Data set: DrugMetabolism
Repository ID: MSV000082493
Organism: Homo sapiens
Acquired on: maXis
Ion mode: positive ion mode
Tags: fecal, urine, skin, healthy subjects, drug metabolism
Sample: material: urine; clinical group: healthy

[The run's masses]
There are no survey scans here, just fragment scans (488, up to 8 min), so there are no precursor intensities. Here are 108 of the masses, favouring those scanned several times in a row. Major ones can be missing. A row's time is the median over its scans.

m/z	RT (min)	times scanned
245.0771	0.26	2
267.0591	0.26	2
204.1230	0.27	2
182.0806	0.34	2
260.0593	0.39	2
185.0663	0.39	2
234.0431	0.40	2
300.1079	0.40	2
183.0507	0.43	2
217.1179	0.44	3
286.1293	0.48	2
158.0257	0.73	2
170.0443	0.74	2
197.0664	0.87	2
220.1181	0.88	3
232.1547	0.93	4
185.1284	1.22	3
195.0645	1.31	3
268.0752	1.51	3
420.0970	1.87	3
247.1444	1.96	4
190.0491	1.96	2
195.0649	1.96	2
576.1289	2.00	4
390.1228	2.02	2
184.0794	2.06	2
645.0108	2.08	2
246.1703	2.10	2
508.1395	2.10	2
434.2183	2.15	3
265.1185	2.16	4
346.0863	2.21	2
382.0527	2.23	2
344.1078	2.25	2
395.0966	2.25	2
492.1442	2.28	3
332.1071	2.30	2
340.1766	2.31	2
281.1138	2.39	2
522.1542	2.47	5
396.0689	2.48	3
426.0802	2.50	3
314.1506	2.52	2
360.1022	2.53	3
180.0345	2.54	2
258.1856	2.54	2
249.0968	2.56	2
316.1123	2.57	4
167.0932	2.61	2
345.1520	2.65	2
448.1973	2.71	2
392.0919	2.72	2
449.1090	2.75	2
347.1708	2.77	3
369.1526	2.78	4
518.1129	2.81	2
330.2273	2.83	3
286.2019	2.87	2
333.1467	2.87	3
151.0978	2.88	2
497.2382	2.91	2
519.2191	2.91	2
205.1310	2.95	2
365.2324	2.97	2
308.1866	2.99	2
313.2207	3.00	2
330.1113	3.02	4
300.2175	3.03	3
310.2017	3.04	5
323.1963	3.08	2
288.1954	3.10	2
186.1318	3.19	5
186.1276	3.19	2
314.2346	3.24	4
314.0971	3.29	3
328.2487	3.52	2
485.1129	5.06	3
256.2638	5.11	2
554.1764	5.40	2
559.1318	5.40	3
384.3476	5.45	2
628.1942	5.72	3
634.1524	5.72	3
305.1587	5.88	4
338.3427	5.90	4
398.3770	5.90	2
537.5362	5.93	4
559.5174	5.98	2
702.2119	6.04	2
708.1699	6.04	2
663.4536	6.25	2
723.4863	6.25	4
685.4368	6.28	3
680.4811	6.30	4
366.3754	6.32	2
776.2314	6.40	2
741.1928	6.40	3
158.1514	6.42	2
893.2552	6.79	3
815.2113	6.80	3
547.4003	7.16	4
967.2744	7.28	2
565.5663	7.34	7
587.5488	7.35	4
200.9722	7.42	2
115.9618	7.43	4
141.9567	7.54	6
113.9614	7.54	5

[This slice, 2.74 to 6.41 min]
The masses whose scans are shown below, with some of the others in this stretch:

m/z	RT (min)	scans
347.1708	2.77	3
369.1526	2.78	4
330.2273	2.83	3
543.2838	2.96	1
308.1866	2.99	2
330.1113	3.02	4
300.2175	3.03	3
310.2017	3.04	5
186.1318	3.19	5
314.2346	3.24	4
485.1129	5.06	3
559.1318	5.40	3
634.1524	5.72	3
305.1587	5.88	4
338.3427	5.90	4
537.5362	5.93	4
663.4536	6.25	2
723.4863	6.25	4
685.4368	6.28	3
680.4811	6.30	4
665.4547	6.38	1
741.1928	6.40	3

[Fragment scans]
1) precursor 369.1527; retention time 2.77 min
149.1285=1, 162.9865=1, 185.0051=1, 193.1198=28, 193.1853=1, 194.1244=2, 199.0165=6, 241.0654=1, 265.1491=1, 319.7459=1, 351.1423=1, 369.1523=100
Ion C16H26NaO8+, likely [M+Na]+ of C16H26O8; structure open. Estimated probability 0.93.
Annotated peaks:
193.1198 C10H18NaO2+
369.1523 precursor

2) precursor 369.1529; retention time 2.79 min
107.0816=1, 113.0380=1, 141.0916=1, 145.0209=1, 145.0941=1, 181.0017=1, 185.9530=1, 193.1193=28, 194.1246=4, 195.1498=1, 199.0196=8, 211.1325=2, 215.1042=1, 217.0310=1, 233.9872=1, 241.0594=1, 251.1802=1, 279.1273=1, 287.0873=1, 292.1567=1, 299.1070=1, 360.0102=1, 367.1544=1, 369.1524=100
Ion C16H26NaO8+, likely [M+Na]+ of C16H26O8; structure open. Estimated probability 0.91.
Annotated peaks:
113.0380 C9H5+
193.1193 C10H18NaO2+
199.0196 C6H8NaO6+
211.1325 C12H19O3+
369.1524 precursor

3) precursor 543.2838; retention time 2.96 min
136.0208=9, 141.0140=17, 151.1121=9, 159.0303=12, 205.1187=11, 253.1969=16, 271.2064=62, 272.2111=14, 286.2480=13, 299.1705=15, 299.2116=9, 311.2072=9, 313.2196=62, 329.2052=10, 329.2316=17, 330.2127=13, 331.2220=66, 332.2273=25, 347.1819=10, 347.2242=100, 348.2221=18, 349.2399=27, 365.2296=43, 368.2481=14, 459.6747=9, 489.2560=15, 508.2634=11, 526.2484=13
Ion C27H43O11+, likely [M+H]+ of C27H42O11; structure open. Estimated probability 0.81.
Annotated peaks:
151.1121 C10H15O+
253.1969 C19H25+
271.2064 C19H27O+
299.1705 C12H27O8+
311.2072 C14H31O7+
329.2316 C18H33O5+
347.1819 C20H27O5+
347.2242 C21H31O4+
349.2399 C21H33O4+
365.2296 C21H33O5+
Ranked candidates for C27H42O11 [M+H]+:
0.15 CC12CCC(OC3OC(C(=O)O)C(O)C(O)C3O)CC1CCC1C2C(=O)CC2(C)C1CCC2(O)C(O)CO
0.10 Cortolone-3-glucuronide, CC12CC(OC3OC(C(=O)O)C(O)C(O)C3O)CCC1CCC1C2C(=O)CC2(C)C1CCC2(O)C(O)CO
0.04 CC12CCC(O)CC1CCC1C2C(O)CC2(C)C1CCC2(O)C(=O)COC1OC(C(=O)O)C(O)C(O)C1O
0.71 none of these

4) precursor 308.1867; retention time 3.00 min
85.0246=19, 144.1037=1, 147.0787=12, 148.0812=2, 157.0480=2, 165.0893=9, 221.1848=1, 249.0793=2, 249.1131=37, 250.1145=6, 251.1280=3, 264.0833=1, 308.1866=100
Composition C17H26NO4+; not identified further. Estimated probability 0.92.
Annotated peaks:
147.0787 C10H11O+
157.0480 C7H9O4+
165.0893 C10H13O2+
249.1131 C14H17O4+ (C3H9N lost)
251.1280 C14H19O4+ (C3H7N lost)
308.1866 precursor

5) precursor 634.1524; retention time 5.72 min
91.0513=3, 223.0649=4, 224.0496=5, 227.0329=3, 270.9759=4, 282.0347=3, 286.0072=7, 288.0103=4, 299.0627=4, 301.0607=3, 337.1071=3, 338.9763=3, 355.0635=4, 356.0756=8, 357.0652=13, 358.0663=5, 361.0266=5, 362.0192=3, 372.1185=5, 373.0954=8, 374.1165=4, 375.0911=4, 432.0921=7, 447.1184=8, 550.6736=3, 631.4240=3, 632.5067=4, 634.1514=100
Ion formula probably C27H30NaO16+. What was isolated is the M+1 isotope of that ion. Estimated probability 0.57.

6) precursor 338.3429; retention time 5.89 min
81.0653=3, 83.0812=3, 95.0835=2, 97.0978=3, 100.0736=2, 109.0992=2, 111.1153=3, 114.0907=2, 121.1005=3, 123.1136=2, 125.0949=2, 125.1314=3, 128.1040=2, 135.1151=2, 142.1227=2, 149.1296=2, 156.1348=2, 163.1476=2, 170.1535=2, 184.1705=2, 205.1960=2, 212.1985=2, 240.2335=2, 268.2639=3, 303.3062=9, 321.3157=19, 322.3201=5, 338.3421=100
Lipid FA 22:1 amide (C22H43NO, [M+H]+); chains and positions are not fixed. Estimated probability 0.95.
Annotated peaks:
109.0992 C8H13+
111.1153 C8H15+
114.0907 C6H12NO+
121.1005 C9H13+
125.0949 C8H13O+
125.1314 C9H17+
135.1151 C10H15+
142.1227 C8H16NO+
163.1476 C12H19+
170.1535 C10H20NO+
184.1705 C11H22NO+
212.1985 C13H26NO+
240.2335 C15H30NO+ (C7H14 lost)
268.2639 C17H34NO+ (C5H10 lost)
303.3062 C22H39+ (H2O + NH3 lost)
321.3157 C22H41O+ (NH3 lost)
338.3421 precursor

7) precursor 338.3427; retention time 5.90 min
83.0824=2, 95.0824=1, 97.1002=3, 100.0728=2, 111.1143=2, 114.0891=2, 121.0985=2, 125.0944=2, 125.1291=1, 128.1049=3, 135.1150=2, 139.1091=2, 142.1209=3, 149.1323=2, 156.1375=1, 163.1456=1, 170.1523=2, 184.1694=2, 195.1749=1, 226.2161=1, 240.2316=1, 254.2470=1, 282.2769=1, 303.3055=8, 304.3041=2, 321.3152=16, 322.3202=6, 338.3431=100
Lipid FA 22:1 amide (C22H43NO, [M+H]+); chains and positions are not fixed. Estimated probability 0.95.
Annotated peaks:
97.1002 C7H13+
125.0944 C8H13O+
128.1049 C7H14NO+
135.1150 C10H15+
142.1209 C8H16NO+
149.1323 C11H17+
156.1375 C9H18NO+
170.1523 C10H20NO+
184.1694 C11H22NO+
195.1749 C13H23O+
226.2161 C14H28NO+
240.2316 C15H30NO+ (C7H14 lost)
254.2470 C16H32NO+ (C6H12 lost)
282.2769 C18H36NO+ (C4H8 lost)
303.3055 C22H39+ (H2O + NH3 lost)
321.3152 C22H41O+ (NH3 lost)
338.3431 precursor

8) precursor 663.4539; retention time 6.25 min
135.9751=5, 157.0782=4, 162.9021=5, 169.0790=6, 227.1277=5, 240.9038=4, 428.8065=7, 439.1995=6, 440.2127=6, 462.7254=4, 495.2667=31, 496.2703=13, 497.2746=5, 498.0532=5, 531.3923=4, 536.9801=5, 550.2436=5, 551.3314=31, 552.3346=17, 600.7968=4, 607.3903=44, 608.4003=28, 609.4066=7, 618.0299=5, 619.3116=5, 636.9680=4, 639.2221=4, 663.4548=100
C42H63O4P, [M+H]+: Tris(2,4-di-tert-butylphenyl)phosphate or an isomer (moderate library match). CC(C)(C)c1ccc(OP(=O)(Oc2ccc(C(C)(C)C)cc2C(C)(C)C)Oc2ccc(C(C)(C)C)cc2C(C)(C)C)c(C(C)(C)C)c1.
Annotated peaks:
439.1995 C26H32O4P+
495.2667 C30H40O4P+
551.3314 C34H48O4P+
607.3903 C38H56O4P+ (C4H8 lost)
663.4548 precursor

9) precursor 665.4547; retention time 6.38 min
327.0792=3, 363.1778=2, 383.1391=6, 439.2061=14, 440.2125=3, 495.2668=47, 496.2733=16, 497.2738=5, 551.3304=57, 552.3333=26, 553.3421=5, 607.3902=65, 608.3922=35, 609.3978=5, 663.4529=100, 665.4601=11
Ion formula probably C42H64O4P+. What was isolated is the M+2 isotope of that ion. Estimated probability 0.58.

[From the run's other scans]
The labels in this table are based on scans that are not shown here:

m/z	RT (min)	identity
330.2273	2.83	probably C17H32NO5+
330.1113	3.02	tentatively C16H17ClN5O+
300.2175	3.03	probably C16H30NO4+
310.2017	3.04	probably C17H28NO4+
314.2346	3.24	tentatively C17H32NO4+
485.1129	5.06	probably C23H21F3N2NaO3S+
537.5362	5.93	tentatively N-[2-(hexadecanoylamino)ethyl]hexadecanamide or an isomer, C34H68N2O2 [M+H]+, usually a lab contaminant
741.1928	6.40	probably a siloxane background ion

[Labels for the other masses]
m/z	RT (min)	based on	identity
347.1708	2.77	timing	probably [M+H]+ of the molecule that gives 369.1526 (C16H26O8)
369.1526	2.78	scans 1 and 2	probably C16H26O8 [M+Na]+
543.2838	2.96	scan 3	probably C27H42O11 [M+H]+
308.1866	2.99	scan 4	C17H26NO4+
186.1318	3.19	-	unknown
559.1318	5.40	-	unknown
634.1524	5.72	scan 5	perhaps an isotope peak of C27H30NaO16+
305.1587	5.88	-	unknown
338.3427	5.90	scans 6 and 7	FA 22:1 amide, C22H43NO [M+H]+, usually a lab contaminant
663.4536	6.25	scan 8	tentatively Tris(2,4-di-tert-butylphenyl)phosphate or an isomer, C42H63O4P [M+H]+, usually a lab contaminant
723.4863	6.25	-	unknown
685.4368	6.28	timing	probably [M+Na]+ of the molecule that gives 663.4536 (tentatively Tris(2,4-di-tert-butylphenyl)phosphate or an isomer), usually a lab contaminant
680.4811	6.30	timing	probably [M+NH4]+ of the molecule that gives 663.4536 (tentatively Tris(2,4-di-tert-butylphenyl)phosphate or an isomer), usually a lab contaminant
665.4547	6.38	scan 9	perhaps an isotope peak of C42H64O4P+

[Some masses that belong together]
- At 2.78 min, 2 masses probably come from one molecule, C16H26O8: 369.1526 [M+Na]+ and 347.1708 [M+H]+.
- At 6.25 min, 3 masses probably come from one molecule, tentatively Tris(2,4-di-tert-butylphenyl)phosphate or an isomer (C42H63O4P), usually a lab contaminant: 663.4536 [M+H]+, 685.4368 [M+Na]+ and 680.4811 [M+NH4]+.